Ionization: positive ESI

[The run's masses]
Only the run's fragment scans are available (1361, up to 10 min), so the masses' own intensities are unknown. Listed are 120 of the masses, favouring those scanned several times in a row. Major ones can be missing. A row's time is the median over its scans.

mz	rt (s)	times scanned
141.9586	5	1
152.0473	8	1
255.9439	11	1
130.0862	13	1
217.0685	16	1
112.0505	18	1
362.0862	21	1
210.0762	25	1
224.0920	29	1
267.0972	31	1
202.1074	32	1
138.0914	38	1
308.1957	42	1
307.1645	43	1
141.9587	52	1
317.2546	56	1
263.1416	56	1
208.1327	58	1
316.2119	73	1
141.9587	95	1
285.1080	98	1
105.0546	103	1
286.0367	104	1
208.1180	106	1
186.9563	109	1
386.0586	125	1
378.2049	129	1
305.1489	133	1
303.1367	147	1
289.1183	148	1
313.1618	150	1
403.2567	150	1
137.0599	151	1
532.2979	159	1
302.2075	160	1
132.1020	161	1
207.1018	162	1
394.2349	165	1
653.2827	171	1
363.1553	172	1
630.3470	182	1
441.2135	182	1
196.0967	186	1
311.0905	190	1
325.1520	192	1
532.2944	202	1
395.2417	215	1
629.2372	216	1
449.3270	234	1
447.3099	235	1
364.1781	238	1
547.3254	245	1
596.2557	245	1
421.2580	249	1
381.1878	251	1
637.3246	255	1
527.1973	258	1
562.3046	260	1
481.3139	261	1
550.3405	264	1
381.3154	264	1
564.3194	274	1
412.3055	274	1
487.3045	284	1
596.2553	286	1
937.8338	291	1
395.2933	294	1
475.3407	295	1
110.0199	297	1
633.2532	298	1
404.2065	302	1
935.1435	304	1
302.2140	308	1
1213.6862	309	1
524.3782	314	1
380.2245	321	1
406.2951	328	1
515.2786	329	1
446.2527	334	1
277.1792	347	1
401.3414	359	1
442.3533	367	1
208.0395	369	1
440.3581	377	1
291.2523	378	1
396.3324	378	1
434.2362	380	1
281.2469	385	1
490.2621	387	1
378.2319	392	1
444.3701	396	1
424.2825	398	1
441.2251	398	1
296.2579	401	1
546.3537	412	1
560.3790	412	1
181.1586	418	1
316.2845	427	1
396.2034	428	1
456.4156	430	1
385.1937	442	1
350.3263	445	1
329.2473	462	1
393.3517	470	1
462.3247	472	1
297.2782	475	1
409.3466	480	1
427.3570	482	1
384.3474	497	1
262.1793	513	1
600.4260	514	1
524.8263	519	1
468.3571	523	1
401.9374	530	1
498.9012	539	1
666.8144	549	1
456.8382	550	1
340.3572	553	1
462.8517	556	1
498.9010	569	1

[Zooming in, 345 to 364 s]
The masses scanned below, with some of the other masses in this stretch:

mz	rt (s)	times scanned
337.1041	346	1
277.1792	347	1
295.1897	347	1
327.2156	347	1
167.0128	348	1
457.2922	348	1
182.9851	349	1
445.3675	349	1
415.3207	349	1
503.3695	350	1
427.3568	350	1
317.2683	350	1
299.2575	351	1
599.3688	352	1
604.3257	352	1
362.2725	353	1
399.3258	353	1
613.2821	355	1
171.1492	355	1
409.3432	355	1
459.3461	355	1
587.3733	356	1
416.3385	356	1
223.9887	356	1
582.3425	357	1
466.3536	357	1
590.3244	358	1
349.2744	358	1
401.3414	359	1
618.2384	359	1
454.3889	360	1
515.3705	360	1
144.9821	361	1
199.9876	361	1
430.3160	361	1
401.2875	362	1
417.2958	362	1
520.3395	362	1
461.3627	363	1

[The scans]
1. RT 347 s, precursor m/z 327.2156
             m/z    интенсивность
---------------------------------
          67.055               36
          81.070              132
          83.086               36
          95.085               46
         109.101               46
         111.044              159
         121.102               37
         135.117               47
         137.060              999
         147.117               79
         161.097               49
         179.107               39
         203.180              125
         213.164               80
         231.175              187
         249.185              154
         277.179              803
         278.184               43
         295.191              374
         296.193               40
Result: Likely formula C18H30O5 ([M+H]+, ion C18H31O5+).
Fragment ions: 81.070 C6H9+ | 95.085 C7H11+ | 109.101 C8H13+ | 111.044 C6H7O2+ | 135.117 C10H15+ | 137.060 C8H9O2+ | 147.117 C11H15+ | 161.097 C11H13O+ | 203.180 C15H23+ | 213.164 C16H21+ | 231.175 C16H23O+ | 249.185 C16H25O2+ | 277.179 C17H25O3+ | 295.191 C17H27O4+
Candidates for C18H30O5 [M+H]+, with the chance of each: 11-(2-methoxy-3,4-dimethyl-5-oxofuran-2-yl)undecanoic acid, COC1(CCCCCCCCCCC(=O)O)OC(=O)C(C)=C1C (41%) | COC(=O)CCCCCCCCCCC1(O)OC(=O)C(C)=C1C (11%) | other (48%)

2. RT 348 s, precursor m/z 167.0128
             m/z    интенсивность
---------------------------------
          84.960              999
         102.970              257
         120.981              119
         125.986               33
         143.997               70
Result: Likely inorganic or metal-containing ion.

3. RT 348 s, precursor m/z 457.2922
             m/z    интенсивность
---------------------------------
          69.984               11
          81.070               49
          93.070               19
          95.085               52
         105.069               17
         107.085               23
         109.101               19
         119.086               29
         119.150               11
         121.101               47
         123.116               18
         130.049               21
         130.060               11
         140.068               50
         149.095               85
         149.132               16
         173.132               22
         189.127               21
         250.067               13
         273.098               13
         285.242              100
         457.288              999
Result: By mass alone: 173.132 C13H17+, 149.132 C11H17+, 121.101 C9H13+, 119.086 C9H11+, 109.101 C8H13+, 107.085 C8H11+, 105.069 C8H9+, 95.085 C7H11+, 93.070 C7H9+, 81.070 C6H9+.

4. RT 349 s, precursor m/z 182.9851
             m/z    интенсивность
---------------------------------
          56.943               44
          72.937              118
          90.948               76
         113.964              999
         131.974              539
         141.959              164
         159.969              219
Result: Likely inorganic or metal-containing ion.

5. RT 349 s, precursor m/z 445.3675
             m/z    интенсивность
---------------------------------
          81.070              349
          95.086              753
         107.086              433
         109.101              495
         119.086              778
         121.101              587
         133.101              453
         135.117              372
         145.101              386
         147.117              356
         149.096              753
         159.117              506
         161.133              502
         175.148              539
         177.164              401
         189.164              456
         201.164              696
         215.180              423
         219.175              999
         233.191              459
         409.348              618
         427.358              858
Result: Level 3: related to the [M+H-H2O]+ ion of 5beta-Cholestane-3alpha,7alpha,26-triol, CC(CO)CCCC(C)C1CCC2C3C(O)CC4CC(O)CCC4(C)C3CCC12C, with +C2H2O (+42.0106 Da). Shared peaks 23, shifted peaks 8. Ion formula C29H49O3+. The link is tentative.
Fragment ions: 95.086 C7H11+ | 107.086 C8H11+ | 109.101 C8H13+ | 119.086 C9H11+ | 121.101 C9H13+ | 133.101 C10H13+ | 135.117 C10H15+ | 145.101 C11H13+ | 147.117 C11H15+ | 149.096 C10H13O+ | 159.117 C12H15+ | 161.133 C12H17+ | 175.148 C13H19+ | 177.164 C13H21+ | 189.164 C14H21+ | 201.164 C15H21+ | 215.180 C16H23+ | 219.175 C15H23O+ | 233.191 C16H25O+ | 409.348 C29H45O+ | 427.358 C29H47O2+

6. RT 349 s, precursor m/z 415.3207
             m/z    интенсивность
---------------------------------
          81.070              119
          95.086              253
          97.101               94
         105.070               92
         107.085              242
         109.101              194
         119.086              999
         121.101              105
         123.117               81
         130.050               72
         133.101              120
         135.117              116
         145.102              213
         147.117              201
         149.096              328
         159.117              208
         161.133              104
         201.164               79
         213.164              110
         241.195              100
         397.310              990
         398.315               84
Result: [M+H-2H2O]+ of C27H46O5; probably trihydroxycholestanoic acid, CC(CCCC(C)C1CCC2C3C(O)CC4CC(O)CCC4(C)C3CC(O)C12C)C(=O)O or a near isomer. Likely class: Steroids and steroid derivatives.
Fragment ions: 81.070 C6H9+ | 95.086 C7H11+ | 97.101 C7H13+ | 105.070 C8H9+ | 107.085 C8H11+ | 109.101 C8H13+ | 119.086 C9H11+ | 121.101 C9H13+ | 123.117 C9H15+ | 133.101 C10H13+ | 135.117 C10H15+ | 145.102 C11H13+ | 147.117 C11H15+ | 149.096 C10H13O+ | 159.117 C12H15+ | 161.133 C12H17+ | 201.164 C15H21+ | 213.164 C16H21+ | 241.195 C18H25+ | 397.310 C27H41O2+
Candidates for C27H46O5 [M+H-2H2O]+, with the chance of each: trihydroxycholestanoic acid, CC(CCCC(C)C1CCC2C3C(O)CC4CC(O)CCC4(C)C3CC(O)C12C)C(=O)O (10%) | CC(CCCC(C)C1CC(O)C2C3C(O)CC4CC(O)CCC4(C)C3CCC12C)C(=O)O (6%) | CCC1C(O)C2C(CC(O)C3(C)C(C(C)CC(C)C(=O)O)CCC23)C2(C)CCC(O)CC12 (4%) | other (80%)

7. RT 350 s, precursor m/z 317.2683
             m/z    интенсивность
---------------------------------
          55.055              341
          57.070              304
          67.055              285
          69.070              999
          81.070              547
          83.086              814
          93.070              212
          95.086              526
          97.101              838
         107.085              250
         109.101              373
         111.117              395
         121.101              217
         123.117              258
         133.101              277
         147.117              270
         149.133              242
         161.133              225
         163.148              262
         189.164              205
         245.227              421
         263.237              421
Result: [M+H]+ of C18H36O4; probably 9,10-Dihydroxystearic acid, CCCCCCCCC(O)C(O)CCCCCCCC(=O)O or a near isomer.
Fragment ions: 55.055 C4H7+ | 57.070 C4H9+ | 67.055 C5H7+ | 69.070 C5H9+ | 81.070 C6H9+ | 83.086 C6H11+ | 93.070 C7H9+ | 95.086 C7H11+ | 97.101 C7H13+ | 107.085 C8H11+ | 109.101 C8H13+ | 111.117 C8H15+ | 121.101 C9H13+ | 123.117 C9H15+ | 133.101 C10H13+ | 147.117 C11H15+ | 149.133 C11H17+ | 161.133 C12H17+ | 163.148 C12H19+ | 245.227 C18H29+ | 263.237 C18H31O+

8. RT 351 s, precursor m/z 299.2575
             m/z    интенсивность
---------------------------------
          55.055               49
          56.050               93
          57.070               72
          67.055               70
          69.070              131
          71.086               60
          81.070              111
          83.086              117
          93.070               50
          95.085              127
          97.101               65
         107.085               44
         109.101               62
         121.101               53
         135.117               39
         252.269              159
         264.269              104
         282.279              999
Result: Likely formula C18H34O3 ([M+H]+, ion C18H35O3+). Some main peaks are unassigned, so the spectrum may be mixed.

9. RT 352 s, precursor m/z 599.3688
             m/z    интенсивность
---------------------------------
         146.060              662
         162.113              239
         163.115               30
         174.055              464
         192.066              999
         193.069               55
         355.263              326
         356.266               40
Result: Tentative composition C34H51N2O7+.
Fragment ions: 146.060 C9H8NO+ | 162.113 C7H16NO3+ | 174.055 C10H8NO2+ | 192.066 C10H10NO3+ | 355.263 C24H35O2+
Candidates for C34H47NO7 [M+NH4]+, with the chance of each: CC(CCC(=O)O)C1CCC2C3C(O)CC4CC(OC(=O)CC5C(=O)Nc6ccccc65)CCC4(C)C3CC(O)C12C (in silico) (21%) | other (79%)

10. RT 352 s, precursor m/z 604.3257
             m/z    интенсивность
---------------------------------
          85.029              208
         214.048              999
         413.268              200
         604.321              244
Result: Tentative composition C34H47NNaO7+.
Fragment ions: 85.029 C4H5O2+ | 214.048 C10H9NNaO3+ | 604.321 precursor
Candidates for C34H47NO7 [M+Na]+, with the chance of each: CC(CCC(=O)O)C1CCC2C3C(O)CC4CC(OC(=O)CC5C(=O)Nc6ccccc65)CCC4(C)C3CC(O)C12C (in silico) (23%) | other (77%)

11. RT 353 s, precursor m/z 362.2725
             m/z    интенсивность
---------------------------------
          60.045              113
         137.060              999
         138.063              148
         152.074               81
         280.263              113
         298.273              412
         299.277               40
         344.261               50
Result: Likely formula C19H39NO3S ([M+H]+, ion C19H40NO3S+). A better scan would help confirm this.
Fragment ions: 60.045 C2H6NO+ | 137.060 C8H9O2+ | 152.074 C5H14NO2S+ | 280.263 C18H34NO+ | 298.273 C18H36NO2+ | 344.261 C19H38NO2S+
Candidates for C19H39NO3S [M+H]+, with the chance of each: CCCCCCCCCCCCCC(=O)NC(CO)CCS(C)=O (in silico) (15%) | other (85%)

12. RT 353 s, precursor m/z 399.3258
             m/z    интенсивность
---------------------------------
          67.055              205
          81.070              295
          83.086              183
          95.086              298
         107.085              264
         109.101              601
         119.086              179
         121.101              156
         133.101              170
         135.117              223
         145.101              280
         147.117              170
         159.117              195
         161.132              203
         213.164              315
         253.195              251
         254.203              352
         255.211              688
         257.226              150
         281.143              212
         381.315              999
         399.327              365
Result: The ion is C27H43O2+. Likely class: Steroids and steroid derivatives.
Fragment ions: 67.055 C5H7+ | 81.070 C6H9+ | 83.086 C6H11+ | 95.086 C7H11+ | 107.085 C8H11+ | 109.101 C8H13+ | 119.086 C9H11+ | 121.101 C9H13+ | 133.101 C10H13+ | 135.117 C10H15+ | 145.101 C11H13+ | 147.117 C11H15+ | 159.117 C12H15+ | 161.132 C12H17+ | 213.164 C16H21+ | 253.195 C19H25+ | 254.203 C19H26+• | 255.211 C19H27+ | 257.226 C19H29+ | 381.315 C27H41O+ | 399.327 precursor

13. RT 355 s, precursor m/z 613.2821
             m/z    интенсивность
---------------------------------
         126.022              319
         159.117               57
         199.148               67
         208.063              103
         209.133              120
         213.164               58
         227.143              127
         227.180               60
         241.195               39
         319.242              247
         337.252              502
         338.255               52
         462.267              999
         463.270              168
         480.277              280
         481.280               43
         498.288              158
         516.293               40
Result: Tentatively 3-Sulfocholyltaurine, CC(CCC(=O)NCCS(=O)(=O)O)C1CCC2C3C(O)CC4CC(OS(=O)(=O)O)CCC4(C)C3CC(O)C12C or a related isomer (C26H45NO10S2, [M+NH4]+). Likely class: Steroids and steroid derivatives.
Fragment ions: 126.022 C2H8NO3S+ | 159.117 C12H15+ | 199.148 C15H19+ | 208.063 C7H14NO4S+ | 213.164 C16H21+ | 227.143 C16H19O+ | 227.180 C17H23+
Candidates for C26H45NO10S2 [M+NH4]+, with the chance of each: 3-Sulfocholyltaurine, CC(CCC(=O)NCCS(=O)(=O)O)C1CCC2C3C(O)CC4CC(OS(=O)(=O)O)CCC4(C)C3CC(O)C12C (28%) | CC(CCC(=O)NCCS(=O)(=O)O)C1CCC2C3C(OS(=O)(=O)O)CC4CC(O)CCC4(C)C3CC(O)C12C (14%) | CC(CCC(=O)NCCS(=O)(=O)O)C1CCC2C3C(O)CC4CC(O)CCC4(C)C3CC(OS(=O)(=O)O)C12C (in silico) (3%) | other (55%)

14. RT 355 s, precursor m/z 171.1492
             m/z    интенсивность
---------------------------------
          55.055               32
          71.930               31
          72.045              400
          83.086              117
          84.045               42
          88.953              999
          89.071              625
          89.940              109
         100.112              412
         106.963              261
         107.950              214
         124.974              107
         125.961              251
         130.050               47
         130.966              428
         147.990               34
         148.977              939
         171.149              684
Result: Likely formula C9H18N2O ([M+H]+, ion C9H19N2O+). Some main peaks are unassigned, so the spectrum may be mixed.

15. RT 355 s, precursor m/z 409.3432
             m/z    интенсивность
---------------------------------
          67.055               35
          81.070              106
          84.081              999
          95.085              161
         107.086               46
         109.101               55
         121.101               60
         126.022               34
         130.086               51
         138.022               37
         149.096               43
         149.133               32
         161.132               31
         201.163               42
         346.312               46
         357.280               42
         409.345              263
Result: Likely formula C24H44N2O3 ([M+H]+, ion C24H45N2O3+).
Fragment ions: 81.070 C6H9+ | 84.081 C5H10N+ | 95.085 C7H11+ | 107.086 C8H11+ | 109.101 C8H13+ | 121.101 C9H13+ | 130.086 C6H12NO2+ | 149.096 C10H13O+ | 201.163 C15H21+ | 346.312 C23H40NO+ | 409.345 precursor

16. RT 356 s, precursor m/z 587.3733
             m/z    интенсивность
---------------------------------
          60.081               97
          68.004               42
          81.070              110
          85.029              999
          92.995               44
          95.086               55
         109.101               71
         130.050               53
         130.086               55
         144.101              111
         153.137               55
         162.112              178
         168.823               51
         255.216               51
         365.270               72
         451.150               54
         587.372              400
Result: By mass alone: 130.050 C5H8NO3+, 109.101 C8H13+, 95.086 C7H11+, 85.029 C4H5O2+, 81.070 C6H9+, 60.081 C3H10N+. Possible markers: 85.029 (the acylcarnitine marker).

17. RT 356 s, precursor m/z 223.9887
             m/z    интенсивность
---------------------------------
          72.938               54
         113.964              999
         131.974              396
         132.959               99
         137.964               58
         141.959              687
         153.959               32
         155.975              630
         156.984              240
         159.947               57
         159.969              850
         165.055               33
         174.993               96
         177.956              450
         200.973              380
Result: Likely inorganic or metal-containing ion.

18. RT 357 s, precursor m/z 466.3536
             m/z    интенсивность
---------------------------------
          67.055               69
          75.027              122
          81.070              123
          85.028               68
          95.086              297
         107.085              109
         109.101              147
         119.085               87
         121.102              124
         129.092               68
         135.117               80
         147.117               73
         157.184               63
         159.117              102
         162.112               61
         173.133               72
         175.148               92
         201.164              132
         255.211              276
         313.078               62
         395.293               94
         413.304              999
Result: Likely formula C27H44O5 ([M+NH4]+, ion C27H48NO5+). Likely class: Steroids and steroid derivatives.
Fragment ions: 67.055 C5H7+ | 81.070 C6H9+ | 85.028 C4H5O2+ | 95.086 C7H11+ | 107.085 C8H11+ | 109.101 C8H13+ | 119.085 C9H11+ | 121.102 C9H13+ | 129.092 C7H13O2+ | 135.117 C10H15+ | 147.117 C11H15+ | 159.117 C12H15+ | 162.112 C7H16NO3+ | 173.133 C13H17+ | 175.148 C13H19+ | 201.164 C15H21+ | 255.211 C19H27+ | 413.304 C27H41O3+
Candidates for C27H44O5 [M+NH4]+, with the chance of each: CC(CCC(O)C(C)C(=O)O)C1CCC2C3C(O)C=C4CC(O)CCC4(C)C3CCC12C (11%) | CC(CC=CC(CO)C(=O)O)C1CCC2C3C(O)CC4CC(O)CCC4(C)C3CCC12C (in silico) (4%) | other (85%)

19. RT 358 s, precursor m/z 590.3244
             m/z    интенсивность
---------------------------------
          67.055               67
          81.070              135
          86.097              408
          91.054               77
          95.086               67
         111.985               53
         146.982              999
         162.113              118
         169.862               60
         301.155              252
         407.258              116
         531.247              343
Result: Tentatively the lipid LPC 22:6 (C30H50NO7P, [M+Na]+).
Fragment ions: 67.055 C5H7+ | 81.070 C6H9+ | 86.097 C5H12N+ | 91.054 C7H7+ | 95.086 C7H11+ | 146.982 C2H5NaO4P+ | 162.113 C7H16NO3+ | 407.258 C27H35O3+ | 531.247 C27H41NaO7P+

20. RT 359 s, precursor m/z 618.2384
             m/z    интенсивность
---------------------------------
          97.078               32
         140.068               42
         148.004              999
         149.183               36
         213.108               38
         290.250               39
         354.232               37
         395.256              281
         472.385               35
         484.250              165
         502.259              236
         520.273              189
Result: Tentatively 3-Sulfocholyltaurine, CC(CCC(=O)NCCS(=O)(=O)O)C1CCC2C3C(O)CC4CC(OS(=O)(=O)O)CCC4(C)C3CC(O)C12C or a related isomer (C26H45NO10S2, [M+Na]+). Likely class: Steroids and steroid derivatives.
Fragment ions: 140.068 C5H11NNaO2+ | 484.250 C25H40O7S+• | 520.273 C26H43NNaO6S+
Candidates for C26H45NO10S2 [M+Na]+, with the chance of each: 3-Sulfocholyltaurine, CC(CCC(=O)NCCS(=O)(=O)O)C1CCC2C3C(O)CC4CC(OS(=O)(=O)O)CCC4(C)C3CC(O)C12C (14%) | CC(CCC(=O)NCCS(=O)(=O)O)C1CCC2C3C(OS(=O)(=O)O)CC4CC(O)CCC4(C)C3CC(O)C12C (9%) | CC(CCC(=O)NCCS(=O)(=O)O)C1CCC2C3C(OS(=O)(=O)O)C(O)C4CC(O)CCC4(C)C3CCC12C (7%) | other (70%)

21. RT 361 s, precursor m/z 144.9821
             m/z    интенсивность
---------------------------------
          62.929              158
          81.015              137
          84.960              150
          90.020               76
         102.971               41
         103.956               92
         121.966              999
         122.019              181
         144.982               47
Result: Likely inorganic or metal-containing ion.

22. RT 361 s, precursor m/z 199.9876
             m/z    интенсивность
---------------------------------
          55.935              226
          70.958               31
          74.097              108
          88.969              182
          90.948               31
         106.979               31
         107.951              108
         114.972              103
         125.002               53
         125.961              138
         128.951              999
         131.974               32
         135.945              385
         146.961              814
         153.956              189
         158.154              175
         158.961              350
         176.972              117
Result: Likely inorganic or metal-containing ion.

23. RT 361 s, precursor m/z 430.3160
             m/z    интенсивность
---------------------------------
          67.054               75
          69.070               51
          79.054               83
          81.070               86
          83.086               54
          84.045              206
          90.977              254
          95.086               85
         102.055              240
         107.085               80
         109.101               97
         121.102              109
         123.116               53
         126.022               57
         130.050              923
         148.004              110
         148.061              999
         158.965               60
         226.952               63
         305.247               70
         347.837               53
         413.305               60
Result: Tentatively 2-(12-hydroxyoctadecanoylamino)pentanedioic acid, CCCCCCC(O)CCCCCCCCCCC(=O)NC(CCC(=O)O)C(=O)O or a related isomer (C23H43NO6, [M+H]+). Likely class: Carboxylic acids and derivatives.
Fragment ions: 67.054 C5H7+ | 69.070 C5H9+ | 79.054 C6H7+ | 81.070 C6H9+ | 83.086 C6H11+ | 84.045 C4H6NO+ | 95.086 C7H11+ | 102.055 C4H8NO2+ | 107.085 C8H11+ | 109.101 C8H13+ | 121.102 C9H13+ | 123.116 C9H15+ | 130.050 C5H8NO3+ | 148.061 C5H10NO4+ | 305.247 C20H33O2+
Candidates for C23H43NO6 [M+H]+, with the chance of each: 2-(12-hydroxyoctadecanoylamino)pentanedioic acid, CCCCCCC(O)CCCCCCCCCCC(=O)NC(CCC(=O)O)C(=O)O (33%) | 3-hydroxyoctadecanoyl glutamic acid, CCCCCCCCCCCCCCCC(O)CC(=O)NC(CCC(=O)O)C(=O)O (in silico) (6%) | other (61%)

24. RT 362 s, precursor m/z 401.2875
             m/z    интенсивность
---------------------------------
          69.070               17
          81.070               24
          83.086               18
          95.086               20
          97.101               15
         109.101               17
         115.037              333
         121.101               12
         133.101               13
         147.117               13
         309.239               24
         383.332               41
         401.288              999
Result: Likely formula C20H42O6 ([M+Na]+, ion C20H42NaO6+).
Fragment ions: 69.070 C5H9+ | 81.070 C6H9+ | 83.086 C6H11+ | 95.086 C7H11+ | 97.101 C7H13+ | 109.101 C8H13+ | 115.037 C3H8NaO3+ | 401.288 precursor

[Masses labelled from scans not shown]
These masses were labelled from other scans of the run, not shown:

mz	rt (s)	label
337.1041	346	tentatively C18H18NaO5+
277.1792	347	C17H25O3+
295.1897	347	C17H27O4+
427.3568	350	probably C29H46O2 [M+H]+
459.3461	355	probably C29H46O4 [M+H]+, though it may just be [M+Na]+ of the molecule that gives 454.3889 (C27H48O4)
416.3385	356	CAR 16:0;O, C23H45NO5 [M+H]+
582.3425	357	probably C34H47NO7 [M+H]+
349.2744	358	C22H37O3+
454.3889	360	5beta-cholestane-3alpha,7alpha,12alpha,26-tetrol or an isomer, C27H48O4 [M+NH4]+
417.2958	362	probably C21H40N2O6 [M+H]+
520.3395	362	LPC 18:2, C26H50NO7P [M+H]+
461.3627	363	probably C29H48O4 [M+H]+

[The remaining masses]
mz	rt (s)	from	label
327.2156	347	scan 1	probably C18H30O5 [M+H]+
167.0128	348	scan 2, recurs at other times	probably an inorganic or metal-containing ion (perhaps background, or a peak's tail)
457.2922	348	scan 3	no label
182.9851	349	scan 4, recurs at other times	probably an inorganic or metal-containing ion (perhaps background, or a peak's tail)
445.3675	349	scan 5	C29H49O3+
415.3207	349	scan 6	likely trihydroxycholestanoic acid or an isomer, C27H46O5 [M+H-2H2O]+
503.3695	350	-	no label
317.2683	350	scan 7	likely 9,10-Dihydroxystearic acid or an isomer, C18H36O4 [M+H]+
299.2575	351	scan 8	probably C18H34O3 [M+H]+ (the spectrum may be mixed)
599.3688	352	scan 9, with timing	probably [M+NH4]+ of the molecule that gives 582.3425 (C34H47NO7)
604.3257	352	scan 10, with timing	probably [M+Na]+ of the molecule that gives 582.3425 (C34H47NO7)
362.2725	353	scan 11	probably C19H39NO3S [M+H]+
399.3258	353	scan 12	C27H43O2+
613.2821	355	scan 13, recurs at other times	tentatively 3-Sulfocholyltaurine or an isomer, C26H45NO10S2 [M+NH4]+ (perhaps background, or a peak's tail)
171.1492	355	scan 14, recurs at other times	probably C9H18N2O [M+H]+ (the spectrum may be mixed) (perhaps background, or a peak's tail)
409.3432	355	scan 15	probably C24H44N2O3 [M+H]+
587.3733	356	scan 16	no label
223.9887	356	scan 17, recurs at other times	probably an inorganic or metal-containing ion (perhaps background, or a peak's tail)
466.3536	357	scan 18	probably C27H44O5 [M+NH4]+
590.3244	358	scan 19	tentatively LPC 22:6, C30H50NO7P [M+Na]+
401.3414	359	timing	probably [M+H-2H2O]+ of the molecule that gives 454.3889 (C27H48O4)
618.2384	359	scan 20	tentatively 3-Sulfocholyltaurine or an isomer, C26H45NO10S2 [M+Na]+
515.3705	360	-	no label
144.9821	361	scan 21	probably an inorganic or metal-containing ion
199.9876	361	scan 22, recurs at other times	probably an inorganic or metal-containing ion (perhaps background, or a peak's tail)
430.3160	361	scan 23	tentatively 2-(12-hydroxyoctadecanoylamino)pentanedioic acid or an isomer, C23H43NO6 [M+H]+
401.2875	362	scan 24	probably C20H42O6 [M+Na]+

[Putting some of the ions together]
- At 357 s, 3 masses probably come from one molecule, C34H47NO7: 582.3425 [M+H]+, 604.3257 [M+Na]+ and 599.3688 [M+NH4]+.
- At 360 s, 2 masses probably come from one molecule, 5beta-cholestane-3alpha,7alpha,12alpha,26-tetrol or an isomer (C27H48O4): 454.3889 [M+NH4]+ and 401.3414 [M+H-2H2O]+.